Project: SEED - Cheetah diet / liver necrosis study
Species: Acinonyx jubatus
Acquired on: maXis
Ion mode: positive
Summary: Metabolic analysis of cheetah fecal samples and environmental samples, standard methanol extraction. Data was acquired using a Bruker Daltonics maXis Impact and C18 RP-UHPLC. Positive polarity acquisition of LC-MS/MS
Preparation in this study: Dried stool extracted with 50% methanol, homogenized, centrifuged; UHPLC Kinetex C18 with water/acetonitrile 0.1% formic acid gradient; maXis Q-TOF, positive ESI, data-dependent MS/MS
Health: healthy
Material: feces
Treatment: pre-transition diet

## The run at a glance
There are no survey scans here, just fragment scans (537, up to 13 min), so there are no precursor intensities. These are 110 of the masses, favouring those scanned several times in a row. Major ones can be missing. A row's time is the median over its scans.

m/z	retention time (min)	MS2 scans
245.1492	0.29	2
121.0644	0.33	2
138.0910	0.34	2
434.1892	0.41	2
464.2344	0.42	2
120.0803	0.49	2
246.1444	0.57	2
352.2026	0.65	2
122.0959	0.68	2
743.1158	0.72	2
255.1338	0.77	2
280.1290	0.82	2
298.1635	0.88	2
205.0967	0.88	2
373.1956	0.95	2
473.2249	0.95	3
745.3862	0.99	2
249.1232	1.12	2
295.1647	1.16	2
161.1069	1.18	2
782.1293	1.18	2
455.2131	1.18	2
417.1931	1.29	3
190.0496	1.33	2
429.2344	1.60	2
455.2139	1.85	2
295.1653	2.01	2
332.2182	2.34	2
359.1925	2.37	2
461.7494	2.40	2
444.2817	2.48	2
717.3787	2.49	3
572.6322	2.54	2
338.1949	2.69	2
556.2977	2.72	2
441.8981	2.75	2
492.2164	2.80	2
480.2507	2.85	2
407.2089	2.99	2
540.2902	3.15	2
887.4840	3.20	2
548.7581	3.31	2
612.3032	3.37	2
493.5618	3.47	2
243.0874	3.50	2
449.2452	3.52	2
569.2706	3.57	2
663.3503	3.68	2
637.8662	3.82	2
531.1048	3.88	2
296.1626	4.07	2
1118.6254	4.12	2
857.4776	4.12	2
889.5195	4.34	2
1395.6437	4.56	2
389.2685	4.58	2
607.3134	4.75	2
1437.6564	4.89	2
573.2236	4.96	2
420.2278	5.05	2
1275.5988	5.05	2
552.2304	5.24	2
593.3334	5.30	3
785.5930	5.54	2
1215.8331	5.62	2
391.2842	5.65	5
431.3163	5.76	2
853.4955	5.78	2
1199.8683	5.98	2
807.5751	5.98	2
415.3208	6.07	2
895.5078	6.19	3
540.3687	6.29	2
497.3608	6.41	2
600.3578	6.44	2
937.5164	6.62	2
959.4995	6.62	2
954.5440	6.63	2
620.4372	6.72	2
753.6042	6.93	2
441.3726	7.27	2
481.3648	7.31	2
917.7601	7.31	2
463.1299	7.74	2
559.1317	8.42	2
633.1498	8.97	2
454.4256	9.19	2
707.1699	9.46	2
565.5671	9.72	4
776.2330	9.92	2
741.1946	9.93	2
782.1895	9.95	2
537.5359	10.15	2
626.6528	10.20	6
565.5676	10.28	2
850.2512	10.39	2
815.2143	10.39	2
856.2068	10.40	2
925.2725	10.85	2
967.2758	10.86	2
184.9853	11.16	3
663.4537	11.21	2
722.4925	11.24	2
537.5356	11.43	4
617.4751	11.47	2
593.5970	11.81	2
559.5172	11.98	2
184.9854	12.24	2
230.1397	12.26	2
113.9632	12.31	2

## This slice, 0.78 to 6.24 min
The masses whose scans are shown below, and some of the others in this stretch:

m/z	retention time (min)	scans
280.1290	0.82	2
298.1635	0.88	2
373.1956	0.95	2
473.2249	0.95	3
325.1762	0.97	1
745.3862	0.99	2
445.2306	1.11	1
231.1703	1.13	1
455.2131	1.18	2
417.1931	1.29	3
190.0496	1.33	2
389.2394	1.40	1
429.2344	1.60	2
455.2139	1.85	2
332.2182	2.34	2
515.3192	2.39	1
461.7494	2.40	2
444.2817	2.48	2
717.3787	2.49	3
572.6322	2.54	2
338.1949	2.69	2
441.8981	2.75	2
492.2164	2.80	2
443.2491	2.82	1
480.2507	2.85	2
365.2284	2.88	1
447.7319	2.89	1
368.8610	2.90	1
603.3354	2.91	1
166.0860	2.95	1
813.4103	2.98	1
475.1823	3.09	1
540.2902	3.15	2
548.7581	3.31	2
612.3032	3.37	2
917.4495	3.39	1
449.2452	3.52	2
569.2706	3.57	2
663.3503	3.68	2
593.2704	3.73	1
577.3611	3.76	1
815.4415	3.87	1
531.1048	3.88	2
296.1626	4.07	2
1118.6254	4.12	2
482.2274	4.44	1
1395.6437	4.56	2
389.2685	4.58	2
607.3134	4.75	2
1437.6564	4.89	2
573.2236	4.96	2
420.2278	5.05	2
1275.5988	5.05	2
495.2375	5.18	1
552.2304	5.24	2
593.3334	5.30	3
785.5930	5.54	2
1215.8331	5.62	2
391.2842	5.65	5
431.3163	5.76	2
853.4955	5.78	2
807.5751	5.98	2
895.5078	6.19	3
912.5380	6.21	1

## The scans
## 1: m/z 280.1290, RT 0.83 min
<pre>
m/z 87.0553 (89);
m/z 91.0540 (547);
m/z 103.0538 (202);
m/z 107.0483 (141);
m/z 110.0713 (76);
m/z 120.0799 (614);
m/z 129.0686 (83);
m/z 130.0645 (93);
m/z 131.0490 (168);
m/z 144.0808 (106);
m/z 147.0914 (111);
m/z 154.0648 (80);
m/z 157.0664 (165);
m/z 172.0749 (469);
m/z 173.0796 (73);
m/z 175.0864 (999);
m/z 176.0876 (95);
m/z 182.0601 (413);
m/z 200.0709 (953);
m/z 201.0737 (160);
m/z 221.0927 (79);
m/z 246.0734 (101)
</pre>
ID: Tentative: asparaginyl-phenylalanine (C13H17N3O4, [M+H]+), NC(=O)CC(N)C(=O)NC(Cc1ccccc1)C(=O)O, or a close isomer. Belongs to Carboxylic acids and derivatives.
Assigned peaks:
  87.0553 C3H7N2O+
  91.0540 C7H7+
  103.0538 C8H7+
  107.0483 C7H7O+
  120.0799 C8H10N+
  130.0645 C9H8N+
  131.0490 C9H7O+
  147.0914 C9H11N2+
  172.0749 C11H10NO+
  175.0864 C10H11N2O+
  182.0601 C12H8NO+
  200.0709 C12H10NO2+
  221.0927 C11H13N2O3+ (loss of C2H5NO)

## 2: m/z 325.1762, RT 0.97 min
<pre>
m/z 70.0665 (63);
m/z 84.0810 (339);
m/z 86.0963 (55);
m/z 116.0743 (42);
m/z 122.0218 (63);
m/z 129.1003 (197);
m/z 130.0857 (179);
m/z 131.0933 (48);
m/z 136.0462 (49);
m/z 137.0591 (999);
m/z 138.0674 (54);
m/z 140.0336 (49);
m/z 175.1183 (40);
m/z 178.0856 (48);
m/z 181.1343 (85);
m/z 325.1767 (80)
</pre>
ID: Ion C16H25N2O5+, likely [M+H]+ of C16H24N2O5; structure open. Likely class: Carboxylic acids and derivatives.
Assigned peaks:
  84.0810 C5H10N+
  86.0963 C5H12N+
  130.0857 C6H12NO2+
  137.0591 C8H9O2+
  140.0336 C6H6NO3+
  178.0856 C10H12NO2+
  325.1767 C16H25N2O5+ (precursor)

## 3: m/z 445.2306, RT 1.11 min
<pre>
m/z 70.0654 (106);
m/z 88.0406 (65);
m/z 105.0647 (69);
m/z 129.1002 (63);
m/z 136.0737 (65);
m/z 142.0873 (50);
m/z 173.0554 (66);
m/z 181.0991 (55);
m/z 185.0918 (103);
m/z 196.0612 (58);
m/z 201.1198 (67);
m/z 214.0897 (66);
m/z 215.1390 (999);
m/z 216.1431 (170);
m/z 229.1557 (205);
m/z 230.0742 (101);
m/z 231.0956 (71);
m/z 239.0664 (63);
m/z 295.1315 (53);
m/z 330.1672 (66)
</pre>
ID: Ion C19H33N4O8+, likely [M+H]+ of C19H32N4O8; structure open.
Assigned peaks:
  70.0654 C4H8N+
  105.0647 C3H9N2O2+
  173.0554 C6H9N2O4+
  185.0918 C8H13N2O3+
  215.1390 C10H19N2O3+
  229.1557 C14H19N3+•
  231.0956 C9H15N2O5+
  239.0664 C10H11N2O5+

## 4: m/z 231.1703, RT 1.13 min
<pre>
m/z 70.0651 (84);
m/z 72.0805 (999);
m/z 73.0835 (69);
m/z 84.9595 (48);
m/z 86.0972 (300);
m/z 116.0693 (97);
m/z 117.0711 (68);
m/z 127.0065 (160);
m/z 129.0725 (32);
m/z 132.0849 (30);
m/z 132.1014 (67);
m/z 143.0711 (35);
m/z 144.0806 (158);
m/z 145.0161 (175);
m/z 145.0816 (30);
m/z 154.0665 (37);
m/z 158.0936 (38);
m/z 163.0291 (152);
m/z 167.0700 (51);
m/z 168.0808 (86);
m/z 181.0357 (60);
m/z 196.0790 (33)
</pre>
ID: Ion C11H23N2O3+, likely [M+H]+ of C11H22N2O3; structure open. Likely class: Carboxylic acids and derivatives.
Chance of each structure for C11H22N2O3 [M+H]+:
  Valylleucine, CC(C)CC(NC(=O)C(N)C(C)C)C(=O)O: 0.13
  ValylIsoleucine, CCC(C)C(NC(=O)C(N)C(C)C)C(=O)O: 0.04
  none of these: 0.83
Assigned peaks:
  70.0651 C4H8N+
  72.0805 C4H10N+
  86.0972 C5H12N+
  132.1014 C6H14NO2+ (loss of C5H9NO)

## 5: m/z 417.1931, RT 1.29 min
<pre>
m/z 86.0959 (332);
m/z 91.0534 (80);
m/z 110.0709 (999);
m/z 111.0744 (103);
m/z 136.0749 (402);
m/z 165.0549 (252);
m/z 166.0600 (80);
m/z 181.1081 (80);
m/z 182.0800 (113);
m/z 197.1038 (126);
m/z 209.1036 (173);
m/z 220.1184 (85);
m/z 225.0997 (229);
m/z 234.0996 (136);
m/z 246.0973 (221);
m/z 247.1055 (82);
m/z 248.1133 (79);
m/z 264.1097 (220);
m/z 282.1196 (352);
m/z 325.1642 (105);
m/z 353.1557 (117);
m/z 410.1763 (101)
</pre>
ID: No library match. Formula: undetermined. Small ions: 91.0534 C7H7+, 86.0959 C5H12N+. Often a marker: 86.0959 (leucine or isoleucine immonium); isomers are possible.

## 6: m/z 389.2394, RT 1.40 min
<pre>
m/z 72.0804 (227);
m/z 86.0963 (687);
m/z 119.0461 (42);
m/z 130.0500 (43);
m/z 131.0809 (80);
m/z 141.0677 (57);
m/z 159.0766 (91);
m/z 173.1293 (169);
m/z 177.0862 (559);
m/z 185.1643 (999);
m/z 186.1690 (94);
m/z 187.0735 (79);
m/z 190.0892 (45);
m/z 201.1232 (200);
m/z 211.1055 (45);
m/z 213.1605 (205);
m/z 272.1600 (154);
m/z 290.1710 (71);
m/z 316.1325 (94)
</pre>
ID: Ion C17H33N4O6+, likely [M+H]+ of C17H32N4O6; structure open. Likely class: Polypeptides.
Assigned peaks:
  72.0804 C4H10N+
  86.0963 C5H12N+
  130.0500 C5H8NO3+
  131.0809 C5H11N2O2+
  159.0766 C6H11N2O3+
  177.0862 C6H13N2O4+
  185.1643 C10H21N2O+
  201.1232 C9H17N2O3+
  272.1600 C12H22N3O4+
  290.1710 C12H24N3O5+ (loss of C5H9NO)

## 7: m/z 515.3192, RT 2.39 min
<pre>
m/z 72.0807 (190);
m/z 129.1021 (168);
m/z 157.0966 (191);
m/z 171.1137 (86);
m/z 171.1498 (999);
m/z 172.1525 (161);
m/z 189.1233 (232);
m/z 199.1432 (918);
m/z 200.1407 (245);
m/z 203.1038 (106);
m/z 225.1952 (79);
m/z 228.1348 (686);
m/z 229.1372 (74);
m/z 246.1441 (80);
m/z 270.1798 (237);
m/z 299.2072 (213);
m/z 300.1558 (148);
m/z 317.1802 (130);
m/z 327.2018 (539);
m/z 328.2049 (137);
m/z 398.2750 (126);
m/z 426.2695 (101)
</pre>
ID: Ion C23H43N6O7+, likely [M+H]+ of C23H42N6O7; structure open.
Chance of each structure for C23H42N6O7 [M+H]+:
  CC(NC(=O)C(NC(=O)CNC(=O)C(C)NC(=O)C(NC(=O)C(N)C(C)C)C(C)C)C(C)C)C(=O)O (in silico): 0.17
  none of these: 0.83
Assigned peaks:
  72.0807 C4H10N+
  129.1021 C6H13N2O+
  157.0966 C7H13N2O2+
  189.1233 C8H17N2O3+
  199.1432 C10H19N2O2+
  203.1038 C9H11N6+
  225.1952 C13H25N2O+
  246.1441 C10H20N3O4+
  270.1798 C13H24N3O3+
  299.2072 C14H27N4O3+
  317.1802 C13H25N4O5+
  327.2018 C15H27N4O4+
  398.2750 C19H36N5O4+
  426.2695 C20H36N5O5+ (loss of C3H7NO2)

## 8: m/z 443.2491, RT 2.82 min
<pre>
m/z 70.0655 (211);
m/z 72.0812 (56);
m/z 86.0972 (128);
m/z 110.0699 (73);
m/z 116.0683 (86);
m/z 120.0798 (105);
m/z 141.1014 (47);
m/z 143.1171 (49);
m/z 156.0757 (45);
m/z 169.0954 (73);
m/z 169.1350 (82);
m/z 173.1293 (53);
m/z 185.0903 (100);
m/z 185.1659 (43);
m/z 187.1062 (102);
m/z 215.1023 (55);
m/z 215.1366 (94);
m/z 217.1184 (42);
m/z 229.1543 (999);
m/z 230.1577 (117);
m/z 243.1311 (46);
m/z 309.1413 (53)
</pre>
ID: Ion C20H35N4O7+, likely [M+H]+ of C20H34N4O7; structure open.
Chance of each structure for C20H34N4O7 [M+H]+:
  CCC(C)C(NC(=O)C1CCCN1C(=O)C(CC(=O)O)NC(=O)C(N)C(C)C)C(=O)O (in silico): 0.07
  CC(C)CC(NC(=O)C1CCCN1C(=O)C(CC(=O)O)NC(=O)C(N)C(C)C)C(=O)O (in silico): 0.06
  none of these: 0.87
Assigned peaks:
  70.0655 C4H8N+
  72.0812 C4H10N+
  120.0798 C8H10N+
  141.1014 C7H13N2O+
  143.1171 C7H15N2O+
  156.0757 C6H10N3O2+
  187.1062 C8H15N2O3+
  215.1023 C9H15N2O4+
  217.1184 C9H17N2O4+
  229.1543 C11H21N2O3+
  309.1413 C10H21N4O7+

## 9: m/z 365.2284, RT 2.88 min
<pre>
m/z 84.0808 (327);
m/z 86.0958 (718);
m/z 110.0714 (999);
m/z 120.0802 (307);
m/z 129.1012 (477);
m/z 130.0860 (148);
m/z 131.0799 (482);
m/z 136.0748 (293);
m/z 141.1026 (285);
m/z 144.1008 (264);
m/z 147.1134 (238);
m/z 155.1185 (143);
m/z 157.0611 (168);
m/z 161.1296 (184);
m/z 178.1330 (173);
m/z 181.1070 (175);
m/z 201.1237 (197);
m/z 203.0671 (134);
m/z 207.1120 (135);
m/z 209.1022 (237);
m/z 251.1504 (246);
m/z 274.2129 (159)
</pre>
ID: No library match. Formula: undetermined. Small ions: 141.1026 C7H13N2O+, 130.0860 C6H12NO2+, 120.0802 C8H10N+, 86.0958 C5H12N+, 84.0808 C5H10N+. Often a marker: 120.0802 (phenylalanine immonium), 86.0958 (leucine or isoleucine immonium), 84.0808 (lysine or pipecolate immonium); isomers are possible.

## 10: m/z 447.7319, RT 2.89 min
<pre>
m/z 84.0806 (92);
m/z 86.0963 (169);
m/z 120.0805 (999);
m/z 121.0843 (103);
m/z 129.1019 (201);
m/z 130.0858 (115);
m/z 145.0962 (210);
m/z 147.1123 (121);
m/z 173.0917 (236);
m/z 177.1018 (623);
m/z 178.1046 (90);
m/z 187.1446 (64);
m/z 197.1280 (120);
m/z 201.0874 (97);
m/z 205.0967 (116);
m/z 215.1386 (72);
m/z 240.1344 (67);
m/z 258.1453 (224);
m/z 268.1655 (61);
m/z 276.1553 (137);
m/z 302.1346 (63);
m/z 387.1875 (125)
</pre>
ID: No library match. Formula: undetermined. Small ions: 173.0917 C7H13N2O3+, 147.1123 C6H15N2O2+, 145.0962 C6H13N2O2+, 120.0805 C8H10N+, 86.0963 C5H12N+, 84.0806 C5H10N+. Often a marker: 120.0805 (phenylalanine immonium), 86.0963 (leucine or isoleucine immonium); isomers are possible.

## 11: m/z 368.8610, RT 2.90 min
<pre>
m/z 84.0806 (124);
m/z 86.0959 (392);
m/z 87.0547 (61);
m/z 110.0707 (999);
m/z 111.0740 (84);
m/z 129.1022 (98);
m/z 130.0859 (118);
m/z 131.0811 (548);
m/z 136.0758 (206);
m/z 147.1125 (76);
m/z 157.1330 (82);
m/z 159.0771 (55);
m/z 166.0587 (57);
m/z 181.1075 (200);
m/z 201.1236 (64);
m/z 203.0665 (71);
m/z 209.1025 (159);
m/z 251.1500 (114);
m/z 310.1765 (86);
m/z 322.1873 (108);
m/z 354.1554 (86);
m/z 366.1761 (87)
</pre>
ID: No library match. Formula: undetermined. Small ions: 147.1125 C6H15N2O2+, 136.0758 C8H10NO+, 131.0811 C5H11N2O2+, 129.1022 C6H13N2O+, 110.0707 C5H8N3+, 87.0547 C3H7N2O+, 86.0959 C5H12N+, 84.0806 C5H10N+. Often a marker: 136.0758 (tyrosine immonium), 110.0707 (histidine immonium), 86.0959 (leucine or isoleucine immonium); isomers are possible.

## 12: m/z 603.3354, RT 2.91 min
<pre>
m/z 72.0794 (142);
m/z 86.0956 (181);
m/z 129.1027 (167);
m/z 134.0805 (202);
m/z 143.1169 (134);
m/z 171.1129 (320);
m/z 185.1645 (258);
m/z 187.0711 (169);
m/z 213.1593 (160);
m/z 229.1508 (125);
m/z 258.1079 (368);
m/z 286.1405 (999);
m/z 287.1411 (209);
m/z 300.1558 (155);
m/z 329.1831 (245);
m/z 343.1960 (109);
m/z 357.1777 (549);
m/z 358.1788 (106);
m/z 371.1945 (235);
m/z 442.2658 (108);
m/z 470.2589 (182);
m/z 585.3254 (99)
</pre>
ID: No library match. Formula: undetermined. Small ions: 134.0805 C5H12NO3+, 129.1027 C6H13N2O+, 86.0956 C5H12N+. Often a marker: 86.0956 (leucine or isoleucine immonium); isomers are possible.

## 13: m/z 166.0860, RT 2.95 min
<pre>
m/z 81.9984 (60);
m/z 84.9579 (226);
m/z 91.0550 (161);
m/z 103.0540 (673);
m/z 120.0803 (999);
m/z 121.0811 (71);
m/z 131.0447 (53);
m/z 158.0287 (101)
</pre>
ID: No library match. Ranked ion formulas (unconfirmed): C9H12NO2+, score 0.78. Top candidate: [M+H]+ of C9H11NO2. If C9H12NO2+: peaks explained: 120.0803 C8H10N+, 103.0540 C8H7+. Losses from the precursor: CH2O2 to 120.0803.

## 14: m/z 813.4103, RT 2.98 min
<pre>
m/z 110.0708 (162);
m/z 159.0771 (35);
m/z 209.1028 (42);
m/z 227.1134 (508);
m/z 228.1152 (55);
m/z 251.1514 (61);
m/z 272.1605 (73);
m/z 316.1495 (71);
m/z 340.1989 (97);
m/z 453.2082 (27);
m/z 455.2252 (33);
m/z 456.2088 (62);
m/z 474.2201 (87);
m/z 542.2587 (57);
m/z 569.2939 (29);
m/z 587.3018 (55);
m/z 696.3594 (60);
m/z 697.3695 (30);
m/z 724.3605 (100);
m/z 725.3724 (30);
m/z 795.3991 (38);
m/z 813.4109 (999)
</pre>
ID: Ion C34H57N10O13+, likely [M+H]+ of C34H56N10O13; structure open. Likely class: Polypeptides.
Assigned peaks:
  110.0708 C5H8N3+
  209.1028 C9H13N4O2+
  227.1134 C9H15N4O3+
  251.1514 C14H21NO3+•
  697.3695 C27H53N8O13+
  724.3605 C31H50N9O11+ (loss of C3H7NO2)
  795.3991 C34H55N10O12+ (loss of H2O)
  813.4109 C34H57N10O13+ (precursor)

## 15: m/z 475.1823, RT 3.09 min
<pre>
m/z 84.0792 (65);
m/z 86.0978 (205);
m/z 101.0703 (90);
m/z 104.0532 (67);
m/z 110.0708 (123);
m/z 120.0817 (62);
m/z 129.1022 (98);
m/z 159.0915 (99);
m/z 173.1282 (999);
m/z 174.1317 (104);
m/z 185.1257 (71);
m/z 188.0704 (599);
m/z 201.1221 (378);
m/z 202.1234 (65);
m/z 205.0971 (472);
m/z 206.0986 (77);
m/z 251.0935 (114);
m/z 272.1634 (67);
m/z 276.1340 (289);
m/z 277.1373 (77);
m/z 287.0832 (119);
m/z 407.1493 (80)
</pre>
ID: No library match. Formula: undetermined. Small ions: 159.0915 C10H11N2+, 129.1022 C6H13N2O+, 110.0708 C5H8N3+, 101.0703 C4H9N2O+.

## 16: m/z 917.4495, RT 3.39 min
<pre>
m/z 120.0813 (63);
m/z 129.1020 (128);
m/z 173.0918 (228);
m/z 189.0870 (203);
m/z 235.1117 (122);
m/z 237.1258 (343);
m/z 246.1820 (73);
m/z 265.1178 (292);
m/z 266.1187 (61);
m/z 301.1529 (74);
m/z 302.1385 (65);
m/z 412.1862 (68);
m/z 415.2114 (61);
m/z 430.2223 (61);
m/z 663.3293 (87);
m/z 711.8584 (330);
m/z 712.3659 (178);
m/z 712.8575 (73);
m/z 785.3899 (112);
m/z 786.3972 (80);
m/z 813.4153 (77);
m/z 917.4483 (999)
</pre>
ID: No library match. Formula: undetermined. Small ions: 129.1020 C6H13N2O+, 120.0813 C8H10N+. Often a marker: 120.0813 (phenylalanine immonium); isomers are possible.

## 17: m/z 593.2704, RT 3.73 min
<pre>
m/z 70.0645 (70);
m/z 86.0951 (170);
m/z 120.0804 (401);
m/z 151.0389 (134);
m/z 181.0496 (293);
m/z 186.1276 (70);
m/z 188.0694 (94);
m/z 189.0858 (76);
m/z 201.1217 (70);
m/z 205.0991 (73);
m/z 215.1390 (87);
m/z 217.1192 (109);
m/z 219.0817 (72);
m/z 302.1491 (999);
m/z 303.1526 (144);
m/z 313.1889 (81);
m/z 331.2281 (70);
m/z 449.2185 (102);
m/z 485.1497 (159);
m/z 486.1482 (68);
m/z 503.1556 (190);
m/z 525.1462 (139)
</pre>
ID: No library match. Formula: undetermined. Small ions: 120.0804 C8H10N+, 70.0645 C4H8N+. Often a marker: 120.0804 (phenylalanine immonium); isomers are possible.

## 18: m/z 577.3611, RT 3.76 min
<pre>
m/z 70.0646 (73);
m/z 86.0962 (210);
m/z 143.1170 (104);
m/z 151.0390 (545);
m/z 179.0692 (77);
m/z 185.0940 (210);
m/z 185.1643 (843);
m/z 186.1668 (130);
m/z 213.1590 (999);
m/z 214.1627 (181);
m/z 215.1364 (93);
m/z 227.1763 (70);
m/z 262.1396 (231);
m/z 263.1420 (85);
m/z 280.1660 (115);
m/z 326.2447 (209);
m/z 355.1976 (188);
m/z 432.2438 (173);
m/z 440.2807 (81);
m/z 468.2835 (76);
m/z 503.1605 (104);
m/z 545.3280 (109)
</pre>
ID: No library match. Ranked ion formulas (unconfirmed): C28H54N2O8P+, score 0.19. Small ions: 86.0962 C5H12N+, 70.0646 C4H8N+. Often a marker: 86.0962 (leucine or isoleucine immonium); isomers are possible.

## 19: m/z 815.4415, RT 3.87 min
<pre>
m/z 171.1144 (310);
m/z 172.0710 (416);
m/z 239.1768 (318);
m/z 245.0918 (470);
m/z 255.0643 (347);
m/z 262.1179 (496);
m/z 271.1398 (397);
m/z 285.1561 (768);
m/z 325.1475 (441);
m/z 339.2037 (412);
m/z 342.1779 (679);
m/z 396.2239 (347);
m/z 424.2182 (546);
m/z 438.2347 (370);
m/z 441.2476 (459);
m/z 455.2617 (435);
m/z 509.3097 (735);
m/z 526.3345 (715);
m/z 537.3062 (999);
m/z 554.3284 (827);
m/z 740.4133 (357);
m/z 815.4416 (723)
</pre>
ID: Ion C38H59N10O10+, likely [M+H]+ of C38H58N10O10; structure open. Likely class: Polypeptides.
Assigned peaks:
  172.0710 C6H10N3O3+
  245.0918 C13H13N2O3+
  255.0643 C15H11O4+
  262.1179 C13H16N3O3+
  740.4133 C32H56N10O10+•
  815.4416 C38H59N10O10+ (precursor)

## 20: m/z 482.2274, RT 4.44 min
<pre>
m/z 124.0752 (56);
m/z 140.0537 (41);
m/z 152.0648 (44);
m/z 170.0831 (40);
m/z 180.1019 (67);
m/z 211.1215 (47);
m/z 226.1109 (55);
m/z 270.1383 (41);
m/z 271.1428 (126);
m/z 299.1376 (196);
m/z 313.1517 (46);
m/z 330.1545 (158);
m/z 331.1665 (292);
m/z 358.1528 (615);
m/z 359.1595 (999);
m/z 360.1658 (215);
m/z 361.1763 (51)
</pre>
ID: Ion C26H32N3O6+, likely [M+H]+ of C26H31N3O6; structure open. Likely class: Tetrapyrroles and derivatives.
Assigned peaks:
  124.0752 C7H10NO+
  180.1019 C10H14NO2+
  211.1215 C14H15N2+
  271.1428 C16H19N2O2+
  299.1376 C17H19N2O3+
  358.1528 C19H22N2O5+•
  359.1595 C19H23N2O5+
  361.1763 C19H25N2O5+

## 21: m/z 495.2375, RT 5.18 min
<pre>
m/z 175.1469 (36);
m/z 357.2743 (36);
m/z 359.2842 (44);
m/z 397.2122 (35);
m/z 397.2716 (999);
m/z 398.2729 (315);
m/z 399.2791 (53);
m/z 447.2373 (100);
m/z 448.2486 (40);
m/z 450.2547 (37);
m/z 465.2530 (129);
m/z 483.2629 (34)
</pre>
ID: [M+Na]+ of C24H40O7S; a weak lead is CC(CCC(=O)O)C1CCC2C3CCC4CC(OS(=O)(=O)O)CCC4(C)C3CC(O)C12C or something close to it. Likely class: Steroids and steroid derivatives.
Assigned peaks:
  397.2716 C24H38NaO3+ (loss of H2O4S)

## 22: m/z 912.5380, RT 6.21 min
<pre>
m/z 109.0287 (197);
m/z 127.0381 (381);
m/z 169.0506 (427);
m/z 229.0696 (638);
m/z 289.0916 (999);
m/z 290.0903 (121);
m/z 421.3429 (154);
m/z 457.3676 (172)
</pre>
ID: Ion C47H78NO16+, likely [M+NH4]+ of C47H74O16; structure open.
Assigned peaks:
  109.0287 C6H5O2+
  127.0381 C6H7O3+
  229.0696 C10H13O6+
  289.0916 C12H17O8+
  457.3676 C30H49O3+

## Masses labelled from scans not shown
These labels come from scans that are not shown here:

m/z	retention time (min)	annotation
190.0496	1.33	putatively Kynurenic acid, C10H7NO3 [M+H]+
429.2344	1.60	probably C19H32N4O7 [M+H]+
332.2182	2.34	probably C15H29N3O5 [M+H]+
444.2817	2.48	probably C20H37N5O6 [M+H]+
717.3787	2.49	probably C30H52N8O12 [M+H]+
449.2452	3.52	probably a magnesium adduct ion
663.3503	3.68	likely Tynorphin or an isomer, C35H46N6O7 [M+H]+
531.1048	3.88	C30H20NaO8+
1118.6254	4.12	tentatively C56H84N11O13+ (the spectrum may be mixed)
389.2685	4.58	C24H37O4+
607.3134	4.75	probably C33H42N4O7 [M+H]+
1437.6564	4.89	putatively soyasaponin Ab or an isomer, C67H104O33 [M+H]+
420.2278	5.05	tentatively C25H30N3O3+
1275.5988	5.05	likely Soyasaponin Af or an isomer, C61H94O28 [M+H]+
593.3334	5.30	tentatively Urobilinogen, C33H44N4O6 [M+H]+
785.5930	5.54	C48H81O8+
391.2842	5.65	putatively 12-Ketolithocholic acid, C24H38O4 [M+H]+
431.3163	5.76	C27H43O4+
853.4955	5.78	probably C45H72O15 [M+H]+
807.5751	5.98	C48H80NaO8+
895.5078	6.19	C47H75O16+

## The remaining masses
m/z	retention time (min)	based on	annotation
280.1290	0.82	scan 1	tentatively asparaginyl-phenylalanine or an isomer, C13H17N3O4 [M+H]+
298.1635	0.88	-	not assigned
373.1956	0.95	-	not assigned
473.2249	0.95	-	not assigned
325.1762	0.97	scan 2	probably C16H24N2O5 [M+H]+
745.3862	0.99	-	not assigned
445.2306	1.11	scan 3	probably C19H32N4O8 [M+H]+
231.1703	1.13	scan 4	probably C11H22N2O3 [M+H]+
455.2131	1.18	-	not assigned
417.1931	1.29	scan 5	not assigned
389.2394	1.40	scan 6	probably C17H32N4O6 [M+H]+
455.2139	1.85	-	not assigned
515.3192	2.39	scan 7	probably C23H42N6O7 [M+H]+
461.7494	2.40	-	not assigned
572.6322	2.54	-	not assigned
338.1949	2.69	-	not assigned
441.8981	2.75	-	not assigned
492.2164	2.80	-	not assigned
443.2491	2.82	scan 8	probably C20H34N4O7 [M+H]+
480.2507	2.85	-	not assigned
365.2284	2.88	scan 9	not assigned
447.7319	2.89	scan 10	not assigned
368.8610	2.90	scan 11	not assigned
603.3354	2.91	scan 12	not assigned
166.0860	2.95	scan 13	not assigned
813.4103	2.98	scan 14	probably C34H56N10O13 [M+H]+
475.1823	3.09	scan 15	not assigned
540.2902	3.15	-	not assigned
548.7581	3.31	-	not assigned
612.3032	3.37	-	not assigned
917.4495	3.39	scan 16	not assigned
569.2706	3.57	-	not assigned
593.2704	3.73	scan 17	not assigned
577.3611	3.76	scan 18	not assigned
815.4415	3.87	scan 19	probably C38H58N10O10 [M+H]+
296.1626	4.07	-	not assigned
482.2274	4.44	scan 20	probably C26H31N3O6 [M+H]+
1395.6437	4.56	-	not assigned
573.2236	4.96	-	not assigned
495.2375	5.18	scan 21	tentatively CC(CCC(=O)O)C1CCC2C3CCC4CC(OS(=O)(=O)O)CCC4(C)C3CC(O)C12C or an isomer, C24H40O7S [M+Na]+
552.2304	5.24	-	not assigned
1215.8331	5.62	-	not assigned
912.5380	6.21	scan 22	probably C47H74O16 [M+NH4]+